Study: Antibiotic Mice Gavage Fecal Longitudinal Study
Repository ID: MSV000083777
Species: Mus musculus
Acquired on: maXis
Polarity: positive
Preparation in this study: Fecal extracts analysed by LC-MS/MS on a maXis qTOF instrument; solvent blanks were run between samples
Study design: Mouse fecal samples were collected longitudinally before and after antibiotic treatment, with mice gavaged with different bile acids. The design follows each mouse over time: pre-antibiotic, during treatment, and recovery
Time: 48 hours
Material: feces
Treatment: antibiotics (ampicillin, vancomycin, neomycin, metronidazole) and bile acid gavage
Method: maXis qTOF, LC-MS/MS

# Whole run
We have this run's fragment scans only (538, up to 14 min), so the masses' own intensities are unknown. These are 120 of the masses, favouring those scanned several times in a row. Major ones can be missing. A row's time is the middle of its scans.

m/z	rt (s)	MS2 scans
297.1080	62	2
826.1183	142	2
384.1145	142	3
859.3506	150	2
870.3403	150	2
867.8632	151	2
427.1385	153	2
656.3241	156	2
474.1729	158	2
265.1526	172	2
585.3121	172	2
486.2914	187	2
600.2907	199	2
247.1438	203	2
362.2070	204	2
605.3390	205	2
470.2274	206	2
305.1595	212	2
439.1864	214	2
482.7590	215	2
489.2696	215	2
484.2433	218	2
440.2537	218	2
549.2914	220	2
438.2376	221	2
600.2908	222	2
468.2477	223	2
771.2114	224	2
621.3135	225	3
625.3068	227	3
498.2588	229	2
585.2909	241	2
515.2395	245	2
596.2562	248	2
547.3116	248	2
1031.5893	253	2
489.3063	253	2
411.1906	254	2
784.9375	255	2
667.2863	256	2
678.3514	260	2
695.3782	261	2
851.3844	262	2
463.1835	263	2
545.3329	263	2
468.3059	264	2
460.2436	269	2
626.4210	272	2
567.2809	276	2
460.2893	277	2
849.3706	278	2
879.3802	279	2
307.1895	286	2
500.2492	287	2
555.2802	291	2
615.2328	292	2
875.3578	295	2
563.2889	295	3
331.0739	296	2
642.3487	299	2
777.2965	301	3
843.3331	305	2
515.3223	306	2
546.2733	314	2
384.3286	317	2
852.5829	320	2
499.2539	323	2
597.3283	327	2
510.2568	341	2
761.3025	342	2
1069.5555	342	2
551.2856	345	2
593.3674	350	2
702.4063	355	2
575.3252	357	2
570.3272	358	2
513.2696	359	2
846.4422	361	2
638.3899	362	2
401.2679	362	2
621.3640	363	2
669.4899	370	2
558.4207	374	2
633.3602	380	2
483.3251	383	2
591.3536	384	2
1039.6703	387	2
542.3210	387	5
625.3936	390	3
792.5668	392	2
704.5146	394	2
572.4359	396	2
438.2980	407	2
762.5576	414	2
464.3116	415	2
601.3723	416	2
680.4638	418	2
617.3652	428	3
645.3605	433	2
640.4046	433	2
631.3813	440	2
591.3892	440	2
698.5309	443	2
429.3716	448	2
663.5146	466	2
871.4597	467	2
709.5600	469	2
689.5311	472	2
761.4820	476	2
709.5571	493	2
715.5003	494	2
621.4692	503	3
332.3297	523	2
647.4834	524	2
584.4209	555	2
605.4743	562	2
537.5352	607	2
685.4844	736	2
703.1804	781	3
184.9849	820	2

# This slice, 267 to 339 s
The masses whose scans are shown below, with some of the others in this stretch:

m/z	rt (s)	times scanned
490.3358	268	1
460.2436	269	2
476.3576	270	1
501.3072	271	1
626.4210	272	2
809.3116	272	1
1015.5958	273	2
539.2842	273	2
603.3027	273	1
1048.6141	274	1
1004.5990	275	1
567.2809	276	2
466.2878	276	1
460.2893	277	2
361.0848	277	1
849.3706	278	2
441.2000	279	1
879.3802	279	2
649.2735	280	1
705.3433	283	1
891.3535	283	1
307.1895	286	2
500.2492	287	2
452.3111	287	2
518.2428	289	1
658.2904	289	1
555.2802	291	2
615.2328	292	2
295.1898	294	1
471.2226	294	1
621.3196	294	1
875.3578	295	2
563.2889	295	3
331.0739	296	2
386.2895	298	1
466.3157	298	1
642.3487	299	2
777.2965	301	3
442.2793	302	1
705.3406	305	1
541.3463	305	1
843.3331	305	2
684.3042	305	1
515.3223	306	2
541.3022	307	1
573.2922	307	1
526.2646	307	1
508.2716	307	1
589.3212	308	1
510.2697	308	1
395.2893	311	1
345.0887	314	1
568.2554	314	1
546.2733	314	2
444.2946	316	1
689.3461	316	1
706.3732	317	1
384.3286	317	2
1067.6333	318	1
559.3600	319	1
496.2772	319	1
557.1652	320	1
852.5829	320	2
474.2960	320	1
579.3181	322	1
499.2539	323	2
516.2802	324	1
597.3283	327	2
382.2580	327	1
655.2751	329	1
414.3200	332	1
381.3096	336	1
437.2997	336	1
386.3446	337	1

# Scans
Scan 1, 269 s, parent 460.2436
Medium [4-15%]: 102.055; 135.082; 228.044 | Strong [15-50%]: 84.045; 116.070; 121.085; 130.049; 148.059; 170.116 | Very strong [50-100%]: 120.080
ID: C24H34N3O6+; most likely C24H33N3O6 as [M+H]+. No structure assigned. (p = 0.90).
Peak assignments: 148.059 C5H10NO4+; 130.049 C5H8NO3+; 120.080 C8H10N+; 116.070 C5H10NO2+; 102.055 C4H8NO2+; 84.045 C4H6NO+

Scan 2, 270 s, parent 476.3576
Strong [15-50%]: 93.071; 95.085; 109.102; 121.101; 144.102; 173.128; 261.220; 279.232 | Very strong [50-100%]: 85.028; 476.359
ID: Ion formula probably C25H50NO7+.

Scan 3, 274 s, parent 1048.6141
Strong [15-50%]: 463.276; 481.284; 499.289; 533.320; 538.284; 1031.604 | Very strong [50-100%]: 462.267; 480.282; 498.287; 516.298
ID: Composition C52H94N3O14S2+; not identified further. This ion alone may not settle the call. (p = 0.93).
Peak assignments: 498.287 C26H44NO6S+; 463.276 C29H39N2OS+

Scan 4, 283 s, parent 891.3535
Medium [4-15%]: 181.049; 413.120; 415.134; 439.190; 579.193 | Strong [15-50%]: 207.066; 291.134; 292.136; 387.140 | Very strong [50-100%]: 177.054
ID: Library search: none. No confident formula.

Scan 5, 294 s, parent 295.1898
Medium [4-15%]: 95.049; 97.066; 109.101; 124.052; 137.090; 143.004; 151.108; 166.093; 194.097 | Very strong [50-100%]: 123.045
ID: C17H27O4+; most likely C17H26O4 as [M+H]+. No structure assigned. (p = 0.80).
Peak assignments: 124.052 C7H8O2+•; 123.045 C7H7O2+; 109.101 C8H13+; 95.049 C6H7O+
Chance of each structure for C17H26O4 [M+H]+: 0.19 11-(3,4-dihydroxyphenyl)undecanoic acid, O=C(O)CCCCCCCCCCc1ccc(O)c(O)c1; 0.81 not listed

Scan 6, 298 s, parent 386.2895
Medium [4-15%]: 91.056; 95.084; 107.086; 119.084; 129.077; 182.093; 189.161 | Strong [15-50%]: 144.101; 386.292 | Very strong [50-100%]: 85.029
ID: Fragments are those of a acylcarnitine. Mass fits CAR 14:1;O, C21H39NO5, as [M+H]+.
Peak assignments: 386.292 C21H40NO5+ (precursor); 144.101 C7H14NO2+; 107.086 C8H11+; 95.084 C7H11+

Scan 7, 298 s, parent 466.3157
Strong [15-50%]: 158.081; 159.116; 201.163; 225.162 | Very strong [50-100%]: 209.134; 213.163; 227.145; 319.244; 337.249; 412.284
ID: [M+H]+ of C26H43NO6, probably glycocholic acid, CC(CCC(=O)NCC(=O)O)C1CCC2C3C(O)CC4CC(O)CCC4(C)C3CC(O)C12C.

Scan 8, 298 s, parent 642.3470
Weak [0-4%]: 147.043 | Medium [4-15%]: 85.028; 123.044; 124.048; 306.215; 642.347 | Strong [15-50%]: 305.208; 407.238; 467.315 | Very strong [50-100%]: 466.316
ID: C32H52NO12+; most likely C32H51NO12 as [M+H]+. No structure assigned. (p = 0.77).
Peak assignments: 642.347 C32H52NO12+ (precursor); 467.315 C30H43O4+; 466.316 C26H44NO6+; 123.044 C7H7O2+; 85.028 C4H5O2+
Chance of each structure for C32H51NO12 [M+H]+: 0.16 C[N+](C)(C)CC(CC(=O)[O-])OC(=O)CCCCCCCCCCCCc1cc(O)cc(OC2OC(C(=O)O)C(O)C(O)C2O)c1 (in silico); 0.84 not listed

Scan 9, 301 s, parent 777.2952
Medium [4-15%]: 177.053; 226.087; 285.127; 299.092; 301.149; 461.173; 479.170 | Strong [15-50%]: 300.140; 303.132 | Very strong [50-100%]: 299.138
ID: C39H45N4O13+; most likely C39H44N4O13 as [M+H]+. No structure assigned. This scan alone may not settle the call. (p = 0.72).
Peak assignments: 303.132 C16H19N2O4+; 299.138 C17H19N2O3+; 299.092 C18H11N4O+; 285.127 C21H17O+; 226.087 C14H12NO2+; 177.053 C8H7N3O2+•

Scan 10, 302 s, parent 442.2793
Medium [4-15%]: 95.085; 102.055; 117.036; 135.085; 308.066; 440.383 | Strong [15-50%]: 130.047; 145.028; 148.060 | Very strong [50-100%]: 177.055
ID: Ion formula probably C23H40NO7+. (p = 0.79).
Peak assignments: 177.055 C10H9O3+; 145.028 C9H5O2+; 95.085 C7H11+

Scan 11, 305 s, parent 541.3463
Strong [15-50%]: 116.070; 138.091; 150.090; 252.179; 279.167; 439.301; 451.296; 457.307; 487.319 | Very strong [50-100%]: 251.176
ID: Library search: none. No confident formula. Small ions: 138.091 C8H12NO+, 116.070 C5H10NO2+.

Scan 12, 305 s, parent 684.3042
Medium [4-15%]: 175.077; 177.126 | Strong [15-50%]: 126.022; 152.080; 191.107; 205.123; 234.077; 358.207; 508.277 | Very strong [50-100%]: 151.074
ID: Ion formula probably C33H50NO12S+.

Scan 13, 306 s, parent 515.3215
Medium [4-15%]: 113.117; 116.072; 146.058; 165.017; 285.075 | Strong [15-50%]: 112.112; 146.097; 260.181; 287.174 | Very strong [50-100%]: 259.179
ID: C28H43N4O5+; most likely C28H42N4O5 as [M+H]+. No structure assigned. (p = 0.80).
Peak assignments: 287.174 C17H23N2O2+; 285.075 C16H13O5+; 259.179 C16H23N2O+; 146.097 C10H12N+; 112.112 C7H14N+

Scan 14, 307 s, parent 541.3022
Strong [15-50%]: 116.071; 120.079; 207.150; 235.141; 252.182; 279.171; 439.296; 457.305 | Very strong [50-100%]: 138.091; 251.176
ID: Ion formula probably C29H41N4O6+. (p = 0.74).
Peak assignments: 457.305 C27H41N2O4+; 439.296 C27H39N2O3+; 279.171 C15H23N2O3+; 252.182 C14H24N2O2+•; 251.176 C14H23N2O2+; 207.150 C12H19N2O+; 138.091 C8H12NO+; 116.071 C5H10NO2+

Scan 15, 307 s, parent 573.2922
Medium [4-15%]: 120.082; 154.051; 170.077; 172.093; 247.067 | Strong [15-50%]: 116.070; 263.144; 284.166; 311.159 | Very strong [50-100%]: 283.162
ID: Ion formula probably C29H41N4O8+. This scan alone may not settle the call. (p = 0.75).
Peak assignments: 311.159 C15H23N2O5+; 247.067 C7H11N4O6+; 170.077 C3H12N3O5+; 116.070 C5H10NO2+

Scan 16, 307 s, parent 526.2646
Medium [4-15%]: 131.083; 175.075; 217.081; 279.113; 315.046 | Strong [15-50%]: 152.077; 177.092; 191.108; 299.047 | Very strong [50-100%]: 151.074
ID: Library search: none. No confident formula.

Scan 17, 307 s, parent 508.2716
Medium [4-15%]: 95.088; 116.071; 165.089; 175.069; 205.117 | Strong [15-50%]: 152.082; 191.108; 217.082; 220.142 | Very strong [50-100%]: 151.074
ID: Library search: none. No confident formula. Small ions: 152.082 C7H10N3O+.

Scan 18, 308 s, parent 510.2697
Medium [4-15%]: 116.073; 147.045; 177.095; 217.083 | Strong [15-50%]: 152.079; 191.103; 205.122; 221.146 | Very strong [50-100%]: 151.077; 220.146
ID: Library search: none. No confident formula.

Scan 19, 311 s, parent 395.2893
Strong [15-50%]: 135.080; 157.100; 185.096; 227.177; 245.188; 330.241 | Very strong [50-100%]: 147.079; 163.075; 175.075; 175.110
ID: Ion formula probably C22H39N2O4+. The call may need more than this one scan. (p = 0.65).
Peak assignments: 330.241 C21H32NO2+; 185.096 C13H13O+; 175.075 C11H11O2+; 163.075 C10H11O2+; 147.079 C10H11O+; 135.080 C9H11O+

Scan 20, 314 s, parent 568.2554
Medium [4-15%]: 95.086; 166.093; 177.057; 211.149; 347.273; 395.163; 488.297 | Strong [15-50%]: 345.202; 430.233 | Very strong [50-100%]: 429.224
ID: Ion formula probably C26H43NNaO9S+. This ion alone may not settle the call. (p = 0.70).
Peak assignments: 488.297 C26H43NNaO6+; 429.224 C23H34NaO6+; 347.273 C21H40NaS+; 345.202 C19H30NaO4+; 177.057 C7H13O3S+; 95.086 C7H11+

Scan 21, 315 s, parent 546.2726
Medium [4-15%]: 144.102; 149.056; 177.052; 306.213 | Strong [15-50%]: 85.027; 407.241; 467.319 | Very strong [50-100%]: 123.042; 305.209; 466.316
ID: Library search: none. No confident formula. Mass differences fit SO3 to 466.316. Small ions: 144.102 C7H14NO2+.

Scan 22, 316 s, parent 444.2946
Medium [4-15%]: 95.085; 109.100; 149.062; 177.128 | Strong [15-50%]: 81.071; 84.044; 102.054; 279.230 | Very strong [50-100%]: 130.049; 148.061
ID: [M+H]+ of C23H41NO7; a weak lead is 2-(17-carboxyheptadecanoylamino)pentanedioic acid, O=C(O)CCCCCCCCCCCCCCCCC(=O)NC(CCC(=O)O)C(=O)O or something close to it. (p = 0.52).
Peak assignments: 279.230 C18H31O2+; 177.128 C12H17O+; 148.061 C5H10NO4+; 130.049 C5H8NO3+; 109.100 C8H13+; 102.054 C4H8NO2+; 95.085 C7H11+; 84.044 C4H6NO+
Chance of each structure for C23H41NO7 [M+H]+: 0.17 2-(17-carboxyheptadecanoylamino)pentanedioic acid, O=C(O)CCCCCCCCCCCCCCCCC(=O)NC(CCC(=O)O)C(=O)O; 0.05 O=C(O)CCC(NC(=O)CCCCCCCC1OC1CCCCCCCCO)C(=O)O (in silico); 0.04 CCCCCCC(O)CC1OC1CCCCCCCC(=O)NC(CCC(=O)O)C(=O)O (in silico); 0.74 not listed

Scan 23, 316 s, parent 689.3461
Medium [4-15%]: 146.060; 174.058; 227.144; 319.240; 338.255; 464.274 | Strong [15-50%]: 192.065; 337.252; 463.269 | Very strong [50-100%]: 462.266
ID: Ion formula probably C36H53N2O9S+. (p = 0.53).
Peak assignments: 462.266 C26H40NO4S+; 192.065 C10H10NO3+; 174.058 C7H12NO2S+; 146.060 C9H8NO+
Chance of each structure for C36H52N2O9S [M+H]+: 0.16 CC(CCC(=O)NCCS(=O)(=O)O)C1CCC2C3C(O)CC4CC(OC(=O)CC5C(=O)Nc6ccccc65)CCC4(C)C3CC(O)C12C (in silico); 0.84 not listed

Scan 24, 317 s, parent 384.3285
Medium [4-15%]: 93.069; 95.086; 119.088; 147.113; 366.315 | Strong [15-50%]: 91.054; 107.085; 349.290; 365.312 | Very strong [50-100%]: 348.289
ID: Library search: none. No confident formula. Small ions: 147.113 C6H15N2O2+, 107.085 C8H11+, 93.069 C7H9+, 91.054 C7H7+. Possible markers: 91.054 (benzyl or tropylium).

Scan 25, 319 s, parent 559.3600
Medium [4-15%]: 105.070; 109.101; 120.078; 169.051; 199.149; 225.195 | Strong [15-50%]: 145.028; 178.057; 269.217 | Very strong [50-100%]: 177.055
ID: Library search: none. No confident formula. Small ions: 109.101 C8H13+, 105.070 C8H9+.

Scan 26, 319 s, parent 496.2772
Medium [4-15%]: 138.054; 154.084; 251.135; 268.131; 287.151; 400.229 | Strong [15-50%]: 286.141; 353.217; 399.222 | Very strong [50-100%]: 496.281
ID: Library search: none. No confident formula.

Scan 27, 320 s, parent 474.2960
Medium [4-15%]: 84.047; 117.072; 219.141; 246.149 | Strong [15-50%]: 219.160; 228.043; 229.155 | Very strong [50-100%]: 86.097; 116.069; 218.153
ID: Ion formula probably C26H40N3O5+. This scan alone may not settle the call. (p = 0.78).
Peak assignments: 246.149 C15H20NO2+; 229.155 C11H21N2O3+; 218.153 C14H20NO+; 86.097 C5H12N+

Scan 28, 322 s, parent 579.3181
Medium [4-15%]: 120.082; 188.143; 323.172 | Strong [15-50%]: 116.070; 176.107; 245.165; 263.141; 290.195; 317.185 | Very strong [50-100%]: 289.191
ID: C32H43N4O6+; most likely C32H42N4O6 as [M+H]+. No structure assigned. (p = 0.80).
Peak assignments: 323.172 C15H23N4O4+; 317.185 C18H25N2O3+; 289.191 C17H25N2O2+; 263.141 C17H17N3+•; 245.165 C15H21N2O+; 188.143 C13H18N+; 176.107 C11H14NO+; 120.082 C8H10N+; 116.070 C5H10NO2+

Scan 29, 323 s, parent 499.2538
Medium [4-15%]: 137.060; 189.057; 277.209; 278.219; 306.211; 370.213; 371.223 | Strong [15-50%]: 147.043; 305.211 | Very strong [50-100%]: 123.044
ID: C25H39O10+; most likely C25H38O10 as [M+H]+. No structure assigned. (p = 0.90).
Peak assignments: 305.211 C19H29O3+; 147.043 C9H7O2+; 137.060 C8H9O2+; 123.044 C7H7O2+

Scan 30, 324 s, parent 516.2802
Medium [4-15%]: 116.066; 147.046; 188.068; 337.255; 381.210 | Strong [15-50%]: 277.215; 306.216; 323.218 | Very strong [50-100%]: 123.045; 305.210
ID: Elutes with scan 29, and the two masses fit one molecule, C25H38O10, as [M+H]+ there and [M+NH4]+ here. The ion is then C25H42NO10+.

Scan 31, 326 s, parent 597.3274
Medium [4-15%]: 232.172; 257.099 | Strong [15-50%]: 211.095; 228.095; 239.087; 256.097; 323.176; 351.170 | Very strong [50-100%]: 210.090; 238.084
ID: Ion formula probably C32H45N4O7+. This ion alone may not settle the call. (p = 0.74).
Peak assignments: 351.170 C21H23N2O3+; 323.176 C20H23N2O2+; 256.097 C15H14NO3+; 210.090 C12H10N4+•

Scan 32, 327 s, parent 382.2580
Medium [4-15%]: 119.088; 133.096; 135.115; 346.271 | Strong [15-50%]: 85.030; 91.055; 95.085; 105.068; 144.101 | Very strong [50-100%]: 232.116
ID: Composition C21H36NO5+; not identified further. This scan alone may not settle the call.

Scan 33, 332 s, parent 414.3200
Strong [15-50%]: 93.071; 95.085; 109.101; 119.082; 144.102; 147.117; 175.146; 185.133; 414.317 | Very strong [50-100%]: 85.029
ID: Lipid: CAR 16:1;O (C23H43NO5, [M+H]+). Only the carbons, unsaturation and extra oxygens of the chain are known.
Peak assignments: 414.317 C23H44NO5+ (precursor); 185.133 C14H17+; 147.117 C11H15+; 144.102 C7H14NO2+; 109.101 C8H13+; 95.085 C7H11+; 85.029 C4H5O2+

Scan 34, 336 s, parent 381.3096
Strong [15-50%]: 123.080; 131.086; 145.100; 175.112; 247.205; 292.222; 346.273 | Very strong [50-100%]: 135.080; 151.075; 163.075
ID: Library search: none. Candidate ion formulas, none certain: C22H41N2O3+ 0.75. Top candidate: [M+H]+ of C22H40N2O3. Assuming C22H41N2O3+: peaks explained: 346.273 C22H36NO2+, 247.205 C17H27O+, 175.112 C12H15O+, 163.075 C10H11O2+, 151.075 C9H11O2+, 145.100 C11H13+, 135.080 C9H11O+, 131.086 C10H11+, 123.080 C8H11O+. Mass differences fit H2O + NH3 to 346.273.

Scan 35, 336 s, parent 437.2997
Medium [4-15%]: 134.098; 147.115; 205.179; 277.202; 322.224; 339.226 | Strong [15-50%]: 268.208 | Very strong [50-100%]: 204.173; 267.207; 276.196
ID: Composition C24H41N2O5+; not identified further. (p = 0.93).
Peak assignments: 322.224 C18H30N2O3+•; 276.196 C17H26NO2+; 267.207 C15H27N2O2+; 204.173 C14H22N+

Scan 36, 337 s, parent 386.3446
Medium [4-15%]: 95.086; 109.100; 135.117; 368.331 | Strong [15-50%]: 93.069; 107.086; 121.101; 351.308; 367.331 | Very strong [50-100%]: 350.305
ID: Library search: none. No confident formula. Small ions: 135.117 C10H15+, 121.101 C9H13+, 109.100 C8H13+.

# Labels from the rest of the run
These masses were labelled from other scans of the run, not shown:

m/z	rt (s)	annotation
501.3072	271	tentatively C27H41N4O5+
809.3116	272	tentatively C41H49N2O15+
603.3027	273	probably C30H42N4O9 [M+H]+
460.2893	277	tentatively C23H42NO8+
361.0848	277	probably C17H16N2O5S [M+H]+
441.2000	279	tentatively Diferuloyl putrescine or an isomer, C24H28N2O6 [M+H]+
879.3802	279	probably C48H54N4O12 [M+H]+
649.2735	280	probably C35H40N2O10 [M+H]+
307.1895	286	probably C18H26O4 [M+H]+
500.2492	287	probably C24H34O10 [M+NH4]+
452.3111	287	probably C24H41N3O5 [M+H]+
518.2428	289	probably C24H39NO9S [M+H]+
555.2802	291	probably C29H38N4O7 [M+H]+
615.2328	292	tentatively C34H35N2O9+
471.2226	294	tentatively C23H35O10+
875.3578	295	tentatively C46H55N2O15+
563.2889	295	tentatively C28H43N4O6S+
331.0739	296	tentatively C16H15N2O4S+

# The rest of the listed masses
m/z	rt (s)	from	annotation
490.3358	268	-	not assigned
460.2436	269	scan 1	probably C24H33N3O6 [M+H]+
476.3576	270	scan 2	tentatively C25H50NO7+
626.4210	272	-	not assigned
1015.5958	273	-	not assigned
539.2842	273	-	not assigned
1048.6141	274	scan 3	probably C52H94N3O14S2+
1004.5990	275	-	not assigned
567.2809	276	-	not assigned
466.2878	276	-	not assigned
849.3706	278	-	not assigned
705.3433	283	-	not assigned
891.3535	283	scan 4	not assigned
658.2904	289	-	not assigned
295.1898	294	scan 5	probably C17H26O4 [M+H]+
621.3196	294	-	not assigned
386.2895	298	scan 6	CAR 14:1;O, C21H39NO5 [M+H]+
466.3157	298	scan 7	likely glycocholic acid, C26H43NO6 [M+H]+
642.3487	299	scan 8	probably C32H51NO12 [M+H]+
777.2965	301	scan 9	probably C39H44N4O13 [M+H]+
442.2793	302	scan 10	tentatively C23H40NO7+
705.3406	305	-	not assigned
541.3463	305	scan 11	not assigned
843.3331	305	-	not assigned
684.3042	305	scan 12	tentatively C33H50NO12S+
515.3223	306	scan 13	probably C28H42N4O5 [M+H]+
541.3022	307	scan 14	tentatively C29H41N4O6+
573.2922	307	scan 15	tentatively C29H41N4O8+
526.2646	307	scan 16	not assigned
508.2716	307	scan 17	not assigned
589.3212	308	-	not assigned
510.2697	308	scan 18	not assigned
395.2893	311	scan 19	tentatively C22H39N2O4+
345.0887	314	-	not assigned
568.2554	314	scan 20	tentatively C26H43NNaO9S+
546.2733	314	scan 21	not assigned
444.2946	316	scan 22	tentatively 2-(17-carboxyheptadecanoylamino)pentanedioic acid or an isomer, C23H41NO7 [M+H]+
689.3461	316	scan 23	tentatively C36H53N2O9S+
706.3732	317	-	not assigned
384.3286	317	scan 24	not assigned
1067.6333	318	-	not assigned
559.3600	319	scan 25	not assigned
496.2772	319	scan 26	not assigned
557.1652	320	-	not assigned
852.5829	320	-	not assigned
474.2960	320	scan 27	tentatively C26H40N3O5+
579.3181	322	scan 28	probably C32H42N4O6 [M+H]+
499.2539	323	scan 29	probably C25H38O10 [M+H]+
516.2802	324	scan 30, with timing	probably [M+NH4]+ of the molecule that gives 499.2539 (C25H38O10)
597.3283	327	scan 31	tentatively C32H45N4O7+
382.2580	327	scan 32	probably C21H36NO5+
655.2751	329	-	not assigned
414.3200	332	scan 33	CAR 16:1;O, C23H43NO5 [M+H]+
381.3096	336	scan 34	not assigned
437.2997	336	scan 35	C24H41N2O5+
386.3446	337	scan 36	not assigned

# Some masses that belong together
- At 323 s, 2 masses probably come from one molecule, C25H38O10: 499.2539 [M+H]+ and 516.2802 [M+NH4]+.